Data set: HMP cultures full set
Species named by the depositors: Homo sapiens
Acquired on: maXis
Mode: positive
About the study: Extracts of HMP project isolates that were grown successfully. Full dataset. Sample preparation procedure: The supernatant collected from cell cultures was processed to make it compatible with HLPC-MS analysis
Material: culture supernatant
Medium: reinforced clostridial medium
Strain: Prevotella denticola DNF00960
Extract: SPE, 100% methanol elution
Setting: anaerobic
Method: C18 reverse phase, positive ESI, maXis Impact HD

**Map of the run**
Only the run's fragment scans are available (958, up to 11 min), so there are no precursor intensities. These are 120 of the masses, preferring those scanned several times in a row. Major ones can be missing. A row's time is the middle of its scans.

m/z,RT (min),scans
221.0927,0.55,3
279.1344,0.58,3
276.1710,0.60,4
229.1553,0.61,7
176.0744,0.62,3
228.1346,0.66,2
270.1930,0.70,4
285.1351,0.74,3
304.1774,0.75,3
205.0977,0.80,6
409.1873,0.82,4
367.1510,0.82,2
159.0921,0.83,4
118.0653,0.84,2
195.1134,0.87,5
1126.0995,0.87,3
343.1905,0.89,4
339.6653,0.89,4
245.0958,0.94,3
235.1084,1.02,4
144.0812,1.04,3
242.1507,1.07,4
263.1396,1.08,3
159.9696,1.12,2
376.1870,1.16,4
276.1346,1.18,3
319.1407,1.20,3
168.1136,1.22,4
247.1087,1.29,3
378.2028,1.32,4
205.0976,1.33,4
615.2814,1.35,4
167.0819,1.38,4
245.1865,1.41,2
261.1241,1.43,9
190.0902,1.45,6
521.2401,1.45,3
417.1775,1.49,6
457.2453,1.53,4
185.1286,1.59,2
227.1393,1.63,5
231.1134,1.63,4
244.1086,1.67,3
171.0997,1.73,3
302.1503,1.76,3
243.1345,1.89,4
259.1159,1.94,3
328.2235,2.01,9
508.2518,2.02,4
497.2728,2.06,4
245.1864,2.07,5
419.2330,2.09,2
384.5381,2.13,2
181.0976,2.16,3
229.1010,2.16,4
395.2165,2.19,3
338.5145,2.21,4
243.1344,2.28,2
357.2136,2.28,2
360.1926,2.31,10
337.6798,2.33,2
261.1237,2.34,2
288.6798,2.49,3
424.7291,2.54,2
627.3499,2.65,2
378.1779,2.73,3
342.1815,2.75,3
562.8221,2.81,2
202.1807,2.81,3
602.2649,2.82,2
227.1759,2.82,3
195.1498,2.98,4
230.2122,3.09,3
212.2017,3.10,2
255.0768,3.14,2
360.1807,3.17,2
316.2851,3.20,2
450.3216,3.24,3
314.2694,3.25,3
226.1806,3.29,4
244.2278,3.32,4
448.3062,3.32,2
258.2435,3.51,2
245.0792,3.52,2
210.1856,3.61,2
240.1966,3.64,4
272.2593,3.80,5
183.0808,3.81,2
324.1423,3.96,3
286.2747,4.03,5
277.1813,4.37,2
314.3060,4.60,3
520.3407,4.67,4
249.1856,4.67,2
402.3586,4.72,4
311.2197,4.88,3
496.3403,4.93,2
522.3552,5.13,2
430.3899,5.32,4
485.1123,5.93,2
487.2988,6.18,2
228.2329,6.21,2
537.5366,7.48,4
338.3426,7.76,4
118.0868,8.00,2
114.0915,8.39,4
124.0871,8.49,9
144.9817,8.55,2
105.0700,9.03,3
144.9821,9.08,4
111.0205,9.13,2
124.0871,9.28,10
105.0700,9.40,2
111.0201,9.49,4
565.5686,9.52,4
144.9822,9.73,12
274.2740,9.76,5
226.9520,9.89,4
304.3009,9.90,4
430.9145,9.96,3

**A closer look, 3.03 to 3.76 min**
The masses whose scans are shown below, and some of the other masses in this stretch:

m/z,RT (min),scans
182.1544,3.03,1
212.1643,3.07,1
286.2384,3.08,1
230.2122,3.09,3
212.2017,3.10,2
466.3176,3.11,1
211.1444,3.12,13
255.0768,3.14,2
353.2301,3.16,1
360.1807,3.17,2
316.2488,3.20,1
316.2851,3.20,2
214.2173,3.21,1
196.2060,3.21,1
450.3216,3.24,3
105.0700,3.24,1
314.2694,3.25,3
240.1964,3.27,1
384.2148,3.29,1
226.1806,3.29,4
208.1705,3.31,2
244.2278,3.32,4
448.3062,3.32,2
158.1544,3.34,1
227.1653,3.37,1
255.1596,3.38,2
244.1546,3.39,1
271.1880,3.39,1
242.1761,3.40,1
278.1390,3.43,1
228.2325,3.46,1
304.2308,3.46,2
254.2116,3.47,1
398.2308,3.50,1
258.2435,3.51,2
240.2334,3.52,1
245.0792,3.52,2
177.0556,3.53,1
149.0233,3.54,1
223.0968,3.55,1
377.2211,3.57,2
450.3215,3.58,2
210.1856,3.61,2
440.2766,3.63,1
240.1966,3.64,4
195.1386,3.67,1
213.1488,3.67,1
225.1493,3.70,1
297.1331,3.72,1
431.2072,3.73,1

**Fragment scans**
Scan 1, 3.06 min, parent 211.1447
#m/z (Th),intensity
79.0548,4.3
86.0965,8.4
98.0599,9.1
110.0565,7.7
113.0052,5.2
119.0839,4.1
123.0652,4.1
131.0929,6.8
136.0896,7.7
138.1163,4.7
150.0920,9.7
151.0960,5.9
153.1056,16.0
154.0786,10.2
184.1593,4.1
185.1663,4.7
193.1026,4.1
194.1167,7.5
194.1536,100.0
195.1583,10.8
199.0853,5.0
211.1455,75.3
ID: Composition C11H19N2O2+; not identified further. This scan alone may not settle the call. Much of the strong signal is not assigned to this ion.

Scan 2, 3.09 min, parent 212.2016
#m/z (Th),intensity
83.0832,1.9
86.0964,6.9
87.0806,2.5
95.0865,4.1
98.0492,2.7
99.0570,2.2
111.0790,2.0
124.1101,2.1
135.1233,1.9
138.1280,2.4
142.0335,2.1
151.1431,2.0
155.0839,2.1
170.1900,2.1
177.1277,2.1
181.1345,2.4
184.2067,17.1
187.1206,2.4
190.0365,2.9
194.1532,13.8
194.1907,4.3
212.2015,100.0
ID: Ion formula probably C13H26NO+.

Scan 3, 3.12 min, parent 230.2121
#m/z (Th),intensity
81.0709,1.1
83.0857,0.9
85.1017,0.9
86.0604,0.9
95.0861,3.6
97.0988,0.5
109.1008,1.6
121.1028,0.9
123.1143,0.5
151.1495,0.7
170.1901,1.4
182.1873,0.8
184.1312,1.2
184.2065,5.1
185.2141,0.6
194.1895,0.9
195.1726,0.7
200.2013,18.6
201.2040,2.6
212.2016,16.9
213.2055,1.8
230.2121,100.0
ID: Likely formula C13H27NO2 ([M+H]+, ion C13H28NO2+).
Peak formulas, by exact mass: 81.0709 C6H9+ | 83.0857 C6H11+ | 85.1017 C6H13+ | 86.0604 C4H8NO+ | 95.0861 C7H11+ | 109.1008 C8H13+ | 170.1901 C11H24N+ | 184.2065 C12H26N+ | 194.1895 C13H24N+ | 200.2013 C12H26NO+ | 212.2016 C13H26NO+ | 230.2121 precursor
Possible structures for C13H27NO2 [M+H]+ (probability): CCCCCCCCCCC(=O)C(N)CO (in silico): 14% | not listed: 86%

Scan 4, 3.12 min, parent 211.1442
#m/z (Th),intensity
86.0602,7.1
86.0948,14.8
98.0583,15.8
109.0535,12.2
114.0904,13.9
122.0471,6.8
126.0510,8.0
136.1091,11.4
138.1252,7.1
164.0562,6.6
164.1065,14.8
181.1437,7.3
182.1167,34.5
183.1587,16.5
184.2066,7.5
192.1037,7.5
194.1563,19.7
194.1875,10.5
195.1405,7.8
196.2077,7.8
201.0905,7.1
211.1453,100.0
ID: Likely formula C11H18N2O2 ([M+H]+, ion C11H19N2O2+).

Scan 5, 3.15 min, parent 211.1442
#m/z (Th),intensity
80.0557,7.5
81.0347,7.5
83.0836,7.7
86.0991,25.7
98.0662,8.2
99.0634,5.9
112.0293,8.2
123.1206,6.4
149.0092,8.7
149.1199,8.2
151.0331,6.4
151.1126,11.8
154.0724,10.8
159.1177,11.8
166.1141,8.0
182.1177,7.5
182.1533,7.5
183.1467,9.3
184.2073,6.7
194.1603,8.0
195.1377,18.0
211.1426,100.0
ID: Fragments with one fitting formula: 81.0347 C5H5O+.

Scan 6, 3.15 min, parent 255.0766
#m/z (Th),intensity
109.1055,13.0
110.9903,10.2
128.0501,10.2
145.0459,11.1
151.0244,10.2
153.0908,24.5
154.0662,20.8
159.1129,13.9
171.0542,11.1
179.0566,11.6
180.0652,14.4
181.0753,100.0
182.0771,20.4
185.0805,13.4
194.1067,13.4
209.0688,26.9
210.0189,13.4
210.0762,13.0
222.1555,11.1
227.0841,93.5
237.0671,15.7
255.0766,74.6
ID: Likely formula C14H10N2O3 ([M+H]+, ion C14H11N2O3+).

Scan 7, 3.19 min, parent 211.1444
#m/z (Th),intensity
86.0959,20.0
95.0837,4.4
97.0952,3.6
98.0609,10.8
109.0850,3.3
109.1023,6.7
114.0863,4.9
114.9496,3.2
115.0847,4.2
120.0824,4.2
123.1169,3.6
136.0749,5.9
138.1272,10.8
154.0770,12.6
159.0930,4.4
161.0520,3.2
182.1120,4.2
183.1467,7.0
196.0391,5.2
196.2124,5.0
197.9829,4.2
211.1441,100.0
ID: [M+H]+ of C11H18N2O2; a weak lead is Cyclo(proline-leucine), CC(C)CC1NC(=O)C2CCCN2C1=O or something close to it.

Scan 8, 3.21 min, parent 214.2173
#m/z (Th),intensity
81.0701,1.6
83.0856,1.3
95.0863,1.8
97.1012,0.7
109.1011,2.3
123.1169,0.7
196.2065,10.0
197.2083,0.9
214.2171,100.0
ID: Likely formula C13H27NO ([M+H]+, ion C13H28NO+).
Peak formulas, by exact mass: 81.0701 C6H9+ | 83.0856 C6H11+ | 95.0863 C7H11+ | 97.1012 C7H13+ | 109.1011 C8H13+ | 196.2065 C13H26N+ | 214.2171 precursor

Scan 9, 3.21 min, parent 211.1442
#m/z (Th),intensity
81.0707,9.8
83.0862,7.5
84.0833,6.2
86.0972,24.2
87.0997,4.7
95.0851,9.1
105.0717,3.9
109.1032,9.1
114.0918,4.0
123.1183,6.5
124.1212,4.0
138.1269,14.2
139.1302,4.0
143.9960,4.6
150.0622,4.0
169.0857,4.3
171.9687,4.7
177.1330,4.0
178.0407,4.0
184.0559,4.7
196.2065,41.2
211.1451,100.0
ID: Likely formula C11H18N2O2 ([M+H]+, ion C11H19N2O2+).

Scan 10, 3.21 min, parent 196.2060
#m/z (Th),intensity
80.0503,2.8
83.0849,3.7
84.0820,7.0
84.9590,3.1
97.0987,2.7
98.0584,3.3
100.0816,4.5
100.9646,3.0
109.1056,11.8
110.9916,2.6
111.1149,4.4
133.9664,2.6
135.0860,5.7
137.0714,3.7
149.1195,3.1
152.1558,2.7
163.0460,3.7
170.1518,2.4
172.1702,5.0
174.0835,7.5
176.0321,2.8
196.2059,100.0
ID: Ion formula probably C13H26N+.

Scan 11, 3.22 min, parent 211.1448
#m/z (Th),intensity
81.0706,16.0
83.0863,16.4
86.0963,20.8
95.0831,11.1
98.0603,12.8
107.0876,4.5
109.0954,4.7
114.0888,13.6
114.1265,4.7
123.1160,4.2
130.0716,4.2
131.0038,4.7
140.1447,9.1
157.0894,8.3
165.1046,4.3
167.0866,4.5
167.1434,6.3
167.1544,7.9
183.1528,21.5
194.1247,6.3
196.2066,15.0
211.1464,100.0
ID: Ion formula probably C11H19N2O2+.

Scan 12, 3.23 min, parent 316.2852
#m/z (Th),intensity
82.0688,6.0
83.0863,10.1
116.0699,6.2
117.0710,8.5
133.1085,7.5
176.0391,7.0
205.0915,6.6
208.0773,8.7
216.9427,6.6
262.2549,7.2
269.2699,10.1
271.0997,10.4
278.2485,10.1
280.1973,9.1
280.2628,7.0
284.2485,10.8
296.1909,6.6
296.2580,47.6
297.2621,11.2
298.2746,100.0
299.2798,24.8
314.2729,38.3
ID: Composition C18H38NO3+; not identified further.

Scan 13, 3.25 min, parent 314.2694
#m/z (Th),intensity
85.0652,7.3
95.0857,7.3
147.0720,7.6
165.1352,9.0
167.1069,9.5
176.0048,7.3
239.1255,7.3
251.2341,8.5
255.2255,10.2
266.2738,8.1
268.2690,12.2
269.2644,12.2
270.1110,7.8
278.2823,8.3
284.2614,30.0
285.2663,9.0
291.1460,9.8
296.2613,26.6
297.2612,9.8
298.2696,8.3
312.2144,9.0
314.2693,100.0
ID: Composition C18H36NO3+; not identified further.

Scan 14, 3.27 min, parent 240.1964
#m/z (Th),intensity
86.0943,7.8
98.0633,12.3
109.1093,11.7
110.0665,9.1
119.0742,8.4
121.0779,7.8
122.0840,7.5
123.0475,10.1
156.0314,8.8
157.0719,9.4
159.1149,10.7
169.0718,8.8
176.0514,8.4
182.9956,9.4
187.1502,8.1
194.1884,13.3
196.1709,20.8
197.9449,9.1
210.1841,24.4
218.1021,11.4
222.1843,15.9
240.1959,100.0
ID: Likely formula C14H25NO2 ([M+H]+, ion C14H26NO2+).

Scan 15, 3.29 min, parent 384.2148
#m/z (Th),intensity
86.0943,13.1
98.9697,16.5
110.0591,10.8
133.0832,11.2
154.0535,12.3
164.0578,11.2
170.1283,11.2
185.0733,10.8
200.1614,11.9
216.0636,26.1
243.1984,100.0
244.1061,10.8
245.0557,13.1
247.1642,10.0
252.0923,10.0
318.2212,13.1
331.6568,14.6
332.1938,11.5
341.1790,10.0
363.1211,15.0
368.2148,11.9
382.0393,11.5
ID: LPE 11:0, C16H34NO7P, [M+H]+; lysophosphatidylethanolamine by its class-specific fragments. The spectrum gives chain length, not branching or attachment site.
Peak formulas, by exact mass: 110.0591 C6H8NO+ | 216.0636 C5H15NO6P+ | 252.0923 C13H17O3P+•

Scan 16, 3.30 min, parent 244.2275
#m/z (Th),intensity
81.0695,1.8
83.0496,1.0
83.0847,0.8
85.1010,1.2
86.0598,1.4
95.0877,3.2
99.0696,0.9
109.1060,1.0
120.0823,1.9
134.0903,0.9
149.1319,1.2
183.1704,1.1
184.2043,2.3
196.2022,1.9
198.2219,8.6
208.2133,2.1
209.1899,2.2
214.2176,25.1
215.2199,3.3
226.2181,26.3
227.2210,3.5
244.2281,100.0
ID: Likely formula C14H29NO2 ([M+H]+, ion C14H30NO2+).
Peak formulas, by exact mass: 81.0695 C6H9+ | 85.1010 C6H13+ | 86.0598 C4H8NO+ | 149.1319 C11H17+ | 198.2219 C13H28N+ | 209.1899 C14H25O+ | 214.2176 C13H28NO+ | 226.2181 C14H28NO+ | 244.2281 precursor

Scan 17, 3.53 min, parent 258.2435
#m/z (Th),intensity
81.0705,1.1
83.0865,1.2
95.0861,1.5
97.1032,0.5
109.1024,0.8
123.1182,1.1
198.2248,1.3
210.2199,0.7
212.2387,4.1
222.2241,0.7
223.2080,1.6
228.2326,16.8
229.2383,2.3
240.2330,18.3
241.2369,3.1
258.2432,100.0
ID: Likely formula C15H31NO2 ([M+H]+, ion C15H32NO2+).
Peak formulas, by exact mass: 81.0705 C6H9+ | 83.0865 C6H11+ | 95.0861 C7H11+ | 109.1024 C8H13+ | 123.1182 C9H15+ | 212.2387 C14H30N+ | 228.2326 C14H30NO+ | 240.2330 C15H30NO+ | 258.2432 precursor

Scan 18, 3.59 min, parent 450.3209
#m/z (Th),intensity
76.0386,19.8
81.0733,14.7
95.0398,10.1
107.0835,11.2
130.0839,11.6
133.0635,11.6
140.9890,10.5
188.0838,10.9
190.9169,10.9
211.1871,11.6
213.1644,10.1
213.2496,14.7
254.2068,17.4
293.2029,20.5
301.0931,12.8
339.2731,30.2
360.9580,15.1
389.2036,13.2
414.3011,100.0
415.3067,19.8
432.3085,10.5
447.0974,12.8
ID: [M+H]+ of C26H43NO5; a weak lead is glycodeoxycholic acid, CC(CCC(=O)NCC(=O)O)C1CCC2C3CCC4CC(O)CCC4(C)C3CC(O)C12C or something close to it.

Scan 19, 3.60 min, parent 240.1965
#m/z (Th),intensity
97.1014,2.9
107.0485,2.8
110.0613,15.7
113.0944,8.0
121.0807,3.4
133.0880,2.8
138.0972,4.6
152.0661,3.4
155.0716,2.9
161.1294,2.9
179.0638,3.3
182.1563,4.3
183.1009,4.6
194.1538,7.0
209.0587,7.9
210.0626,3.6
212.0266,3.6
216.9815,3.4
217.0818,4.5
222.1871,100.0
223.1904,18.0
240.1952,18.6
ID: Ion formula probably C14H26NO2+.
Peak formulas, by exact mass: 110.0613 C6H8NO+ | 194.1538 C12H20NO+ | 222.1871 C14H24NO+ | 240.1952 precursor

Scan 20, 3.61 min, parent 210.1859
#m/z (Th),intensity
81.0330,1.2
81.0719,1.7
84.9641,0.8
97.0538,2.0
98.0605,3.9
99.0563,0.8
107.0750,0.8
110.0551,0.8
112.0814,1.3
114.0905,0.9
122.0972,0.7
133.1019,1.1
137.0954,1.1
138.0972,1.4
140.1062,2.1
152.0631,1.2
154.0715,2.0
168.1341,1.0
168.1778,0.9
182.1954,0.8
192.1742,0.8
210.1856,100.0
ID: Likely formula C13H23NO ([M+H]+, ion C13H24NO+).

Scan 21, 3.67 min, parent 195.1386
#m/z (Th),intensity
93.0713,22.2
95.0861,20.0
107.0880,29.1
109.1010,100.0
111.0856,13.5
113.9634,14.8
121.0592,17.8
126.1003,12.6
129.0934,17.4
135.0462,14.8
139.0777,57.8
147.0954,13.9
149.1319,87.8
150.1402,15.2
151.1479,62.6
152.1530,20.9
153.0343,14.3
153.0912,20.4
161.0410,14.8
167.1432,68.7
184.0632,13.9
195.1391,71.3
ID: Composition C12H19O2+; not identified further.
Peak formulas, by exact mass: 93.0713 C7H9+ | 95.0861 C7H11+ | 109.1010 C8H13+ | 149.1319 C11H17+ | 151.1479 C11H19+ | 153.0912 C9H13O2+ | 167.1432 C11H19O+ | 195.1391 precursor

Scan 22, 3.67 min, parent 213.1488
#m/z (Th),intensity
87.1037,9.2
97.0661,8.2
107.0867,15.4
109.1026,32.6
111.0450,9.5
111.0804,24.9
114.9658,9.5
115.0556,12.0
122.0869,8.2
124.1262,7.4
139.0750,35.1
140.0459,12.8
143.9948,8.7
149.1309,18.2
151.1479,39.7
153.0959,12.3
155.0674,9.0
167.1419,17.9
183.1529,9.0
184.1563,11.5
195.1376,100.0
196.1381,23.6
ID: Likely formula C12H20O3 ([M+H]+, ion C12H21O3+).
Peak formulas, by exact mass: 97.0661 C6H9O+ | 107.0867 C8H11+ | 109.1026 C8H13+ | 111.0450 C6H7O2+ | 111.0804 C7H11O+ | 115.0556 C9H7+ | 139.0750 C8H11O2+ | 151.1479 C11H19+ | 195.1376 C12H19O2+

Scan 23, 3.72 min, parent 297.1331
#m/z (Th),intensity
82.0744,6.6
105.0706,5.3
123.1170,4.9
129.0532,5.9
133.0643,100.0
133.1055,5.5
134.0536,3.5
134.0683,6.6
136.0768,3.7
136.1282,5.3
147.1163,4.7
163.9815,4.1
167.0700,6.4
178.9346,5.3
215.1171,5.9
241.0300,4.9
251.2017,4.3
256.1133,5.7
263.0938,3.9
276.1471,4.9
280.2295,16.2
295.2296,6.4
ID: Likely formula C15H20O6 ([M+H]+, ion C15H21O6+). This scan alone may not settle the call.
Peak formulas, by exact mass: 105.0706 C8H9+ | 123.1170 C9H15+ | 133.0643 C9H9O+ | 147.1163 C11H15+ | 167.0700 C9H11O3+

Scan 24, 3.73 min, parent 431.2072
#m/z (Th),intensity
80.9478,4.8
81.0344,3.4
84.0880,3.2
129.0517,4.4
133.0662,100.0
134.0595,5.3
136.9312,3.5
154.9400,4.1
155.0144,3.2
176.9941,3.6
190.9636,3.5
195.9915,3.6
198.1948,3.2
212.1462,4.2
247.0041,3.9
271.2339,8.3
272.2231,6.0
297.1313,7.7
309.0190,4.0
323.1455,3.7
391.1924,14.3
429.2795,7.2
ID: Ion formula probably C24H31O7+. This scan alone may not settle the call.
Peak formulas, by exact mass: 133.0662 C9H9O+

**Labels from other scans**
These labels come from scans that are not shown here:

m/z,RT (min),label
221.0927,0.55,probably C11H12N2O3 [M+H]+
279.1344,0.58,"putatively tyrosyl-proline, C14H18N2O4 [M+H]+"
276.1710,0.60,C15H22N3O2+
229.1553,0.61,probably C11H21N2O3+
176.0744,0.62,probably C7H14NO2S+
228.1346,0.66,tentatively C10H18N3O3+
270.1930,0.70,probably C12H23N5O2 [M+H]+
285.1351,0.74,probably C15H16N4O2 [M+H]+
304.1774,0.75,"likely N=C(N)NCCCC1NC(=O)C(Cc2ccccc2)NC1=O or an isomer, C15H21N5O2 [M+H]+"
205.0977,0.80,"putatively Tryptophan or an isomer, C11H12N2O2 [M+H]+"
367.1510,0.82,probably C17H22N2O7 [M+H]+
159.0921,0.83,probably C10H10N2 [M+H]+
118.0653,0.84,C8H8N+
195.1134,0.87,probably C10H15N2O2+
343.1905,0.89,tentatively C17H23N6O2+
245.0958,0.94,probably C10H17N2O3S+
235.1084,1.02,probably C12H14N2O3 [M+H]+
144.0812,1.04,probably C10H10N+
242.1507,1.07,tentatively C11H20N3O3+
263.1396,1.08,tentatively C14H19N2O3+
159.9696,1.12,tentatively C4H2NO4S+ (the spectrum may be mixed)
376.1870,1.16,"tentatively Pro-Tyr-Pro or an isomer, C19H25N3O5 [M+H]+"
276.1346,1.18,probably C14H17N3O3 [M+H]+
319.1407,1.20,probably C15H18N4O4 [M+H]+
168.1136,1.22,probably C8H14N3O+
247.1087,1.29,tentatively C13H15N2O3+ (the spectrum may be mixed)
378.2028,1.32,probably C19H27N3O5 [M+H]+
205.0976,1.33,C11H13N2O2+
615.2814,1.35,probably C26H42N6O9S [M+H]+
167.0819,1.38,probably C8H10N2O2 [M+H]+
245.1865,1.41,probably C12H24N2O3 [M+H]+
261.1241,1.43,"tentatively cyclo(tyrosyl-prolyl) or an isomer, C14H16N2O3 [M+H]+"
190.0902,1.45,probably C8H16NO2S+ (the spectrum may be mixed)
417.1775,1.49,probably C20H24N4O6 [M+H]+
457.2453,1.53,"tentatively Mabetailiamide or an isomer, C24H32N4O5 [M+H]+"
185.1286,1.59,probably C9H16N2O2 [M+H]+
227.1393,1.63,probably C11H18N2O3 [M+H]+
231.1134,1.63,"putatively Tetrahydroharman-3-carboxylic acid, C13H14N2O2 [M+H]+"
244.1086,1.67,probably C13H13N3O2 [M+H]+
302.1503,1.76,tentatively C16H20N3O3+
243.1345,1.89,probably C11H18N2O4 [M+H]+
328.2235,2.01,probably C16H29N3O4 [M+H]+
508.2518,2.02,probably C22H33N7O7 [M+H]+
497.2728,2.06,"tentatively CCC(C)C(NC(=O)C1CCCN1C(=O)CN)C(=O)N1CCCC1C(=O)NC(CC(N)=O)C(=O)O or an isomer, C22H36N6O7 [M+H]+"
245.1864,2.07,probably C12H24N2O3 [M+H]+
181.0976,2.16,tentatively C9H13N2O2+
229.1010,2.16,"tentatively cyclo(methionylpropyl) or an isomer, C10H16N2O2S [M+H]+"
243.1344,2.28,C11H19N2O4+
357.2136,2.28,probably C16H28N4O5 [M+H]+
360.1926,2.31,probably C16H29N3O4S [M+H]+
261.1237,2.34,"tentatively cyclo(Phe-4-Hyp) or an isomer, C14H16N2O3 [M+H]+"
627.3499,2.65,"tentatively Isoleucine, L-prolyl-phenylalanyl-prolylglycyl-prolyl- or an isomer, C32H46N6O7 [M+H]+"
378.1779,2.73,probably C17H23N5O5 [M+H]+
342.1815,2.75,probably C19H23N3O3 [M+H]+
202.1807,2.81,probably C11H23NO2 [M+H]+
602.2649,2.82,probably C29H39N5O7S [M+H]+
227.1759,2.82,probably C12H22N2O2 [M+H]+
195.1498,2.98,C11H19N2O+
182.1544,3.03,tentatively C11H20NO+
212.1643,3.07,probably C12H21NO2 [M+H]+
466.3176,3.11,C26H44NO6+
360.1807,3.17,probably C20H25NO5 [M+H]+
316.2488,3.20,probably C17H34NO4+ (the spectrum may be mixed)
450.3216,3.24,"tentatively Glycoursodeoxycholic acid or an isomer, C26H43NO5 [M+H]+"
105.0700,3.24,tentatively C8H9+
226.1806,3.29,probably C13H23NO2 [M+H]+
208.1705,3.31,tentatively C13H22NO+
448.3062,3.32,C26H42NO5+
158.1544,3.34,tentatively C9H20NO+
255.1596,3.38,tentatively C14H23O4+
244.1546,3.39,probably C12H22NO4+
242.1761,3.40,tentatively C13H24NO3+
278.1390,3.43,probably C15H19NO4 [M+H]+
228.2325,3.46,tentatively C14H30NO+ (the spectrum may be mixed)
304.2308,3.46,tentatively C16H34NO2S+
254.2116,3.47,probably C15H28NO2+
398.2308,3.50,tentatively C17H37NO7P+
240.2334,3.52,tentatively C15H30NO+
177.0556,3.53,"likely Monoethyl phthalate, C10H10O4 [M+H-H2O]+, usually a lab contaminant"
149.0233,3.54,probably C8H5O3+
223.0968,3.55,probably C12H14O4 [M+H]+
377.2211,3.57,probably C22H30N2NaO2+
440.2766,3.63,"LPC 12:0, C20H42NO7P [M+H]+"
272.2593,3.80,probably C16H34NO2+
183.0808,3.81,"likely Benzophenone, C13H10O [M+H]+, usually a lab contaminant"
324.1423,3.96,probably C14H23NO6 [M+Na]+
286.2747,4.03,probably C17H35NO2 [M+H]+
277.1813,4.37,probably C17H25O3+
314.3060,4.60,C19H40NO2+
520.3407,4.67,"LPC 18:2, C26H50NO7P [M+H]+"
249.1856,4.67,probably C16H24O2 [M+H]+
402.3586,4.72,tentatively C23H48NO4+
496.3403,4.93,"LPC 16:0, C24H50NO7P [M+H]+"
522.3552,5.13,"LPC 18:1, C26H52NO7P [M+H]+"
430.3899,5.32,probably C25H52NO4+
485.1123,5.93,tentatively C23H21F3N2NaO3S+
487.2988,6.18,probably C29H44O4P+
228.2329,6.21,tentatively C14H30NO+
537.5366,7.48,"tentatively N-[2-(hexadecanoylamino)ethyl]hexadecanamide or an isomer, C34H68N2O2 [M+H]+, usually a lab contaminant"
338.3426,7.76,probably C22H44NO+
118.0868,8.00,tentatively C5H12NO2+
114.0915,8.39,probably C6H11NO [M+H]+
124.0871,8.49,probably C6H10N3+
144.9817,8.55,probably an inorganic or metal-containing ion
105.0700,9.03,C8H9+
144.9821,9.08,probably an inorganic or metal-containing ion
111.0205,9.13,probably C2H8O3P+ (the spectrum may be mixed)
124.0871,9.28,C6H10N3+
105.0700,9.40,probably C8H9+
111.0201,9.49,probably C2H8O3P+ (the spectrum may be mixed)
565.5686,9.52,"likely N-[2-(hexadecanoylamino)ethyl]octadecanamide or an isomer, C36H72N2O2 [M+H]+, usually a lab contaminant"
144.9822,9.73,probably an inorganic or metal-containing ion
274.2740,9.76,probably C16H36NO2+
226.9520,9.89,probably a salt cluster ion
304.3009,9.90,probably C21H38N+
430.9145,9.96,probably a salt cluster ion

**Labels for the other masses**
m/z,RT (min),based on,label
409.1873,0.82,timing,probably [2M+H]+ of the molecule that gives 205.0977 (putatively Tryptophan or an isomer)
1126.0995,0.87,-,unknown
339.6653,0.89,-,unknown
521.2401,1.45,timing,probably [2M+H]+ of the molecule that gives 261.1241 (tentatively cyclo(tyrosyl-prolyl) or an isomer)
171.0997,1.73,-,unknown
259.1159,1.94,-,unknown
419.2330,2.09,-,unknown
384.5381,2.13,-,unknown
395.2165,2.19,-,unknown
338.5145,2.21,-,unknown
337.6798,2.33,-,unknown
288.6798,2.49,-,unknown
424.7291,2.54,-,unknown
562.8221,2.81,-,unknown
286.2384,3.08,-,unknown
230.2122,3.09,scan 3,probably C13H27NO2 [M+H]+
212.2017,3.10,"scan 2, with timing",probably [M+H-H2O]+ of the molecule that gives 230.2122 (C13H27NO2)
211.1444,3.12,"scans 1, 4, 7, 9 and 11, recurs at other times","tentatively Cyclo(proline-leucine) or an isomer, C11H18N2O2 [M+H]+ (perhaps background, or a peak's tail)"
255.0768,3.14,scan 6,probably C14H10N2O3 [M+H]+
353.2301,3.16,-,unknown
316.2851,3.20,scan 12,probably C18H38NO3+
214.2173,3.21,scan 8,probably C13H27NO [M+H]+
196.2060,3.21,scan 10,tentatively C13H26N+
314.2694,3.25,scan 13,probably C18H36NO3+
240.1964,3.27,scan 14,probably C14H25NO2 [M+H]+
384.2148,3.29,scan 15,"LPE 11:0, C16H34NO7P [M+H]+"
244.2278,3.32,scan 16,probably C14H29NO2 [M+H]+
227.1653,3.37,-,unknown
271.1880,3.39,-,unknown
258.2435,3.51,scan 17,probably C15H31NO2 [M+H]+
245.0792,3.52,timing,probably [M+Na]+ of the molecule that gives 223.0968 (C12H14O4)
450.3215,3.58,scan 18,"tentatively glycodeoxycholic acid or an isomer, C26H43NO5 [M+H]+"
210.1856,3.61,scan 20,probably C13H23NO [M+H]+
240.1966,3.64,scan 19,tentatively C14H26NO2+
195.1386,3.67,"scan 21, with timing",probably [M+H-H2O]+ of the molecule that gives 213.1488 (C12H20O3)
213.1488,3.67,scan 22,probably C12H20O3 [M+H]+
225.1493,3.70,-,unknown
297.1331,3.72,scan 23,probably C15H20O6 [M+H]+
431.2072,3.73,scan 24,tentatively C24H31O7+
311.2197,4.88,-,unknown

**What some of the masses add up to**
- At 0.80 min, 2 masses probably come from one molecule, putatively Tryptophan or an isomer (C11H12N2O2): 205.0977 [M+H]+ and 409.1873 [2M+H]+.
- At 1.43 min, 2 masses probably come from one molecule, tentatively cyclo(tyrosyl-prolyl) or an isomer (C14H16N2O3): 261.1241 [M+H]+ and 521.2401 [2M+H]+.
- At 3.09 min, 2 masses probably come from one molecule, C13H27NO2: 230.2122 [M+H]+ and 212.2017 [M+H-H2O]+.
- At 3.55 min, 2 masses probably come from one molecule, C12H14O4: 223.0968 [M+H]+ and 245.0792 [M+Na]+.
- At 3.67 min, 2 masses probably come from one molecule, C12H20O3: 213.1488 [M+H]+ and 195.1386 [M+H-H2O]+.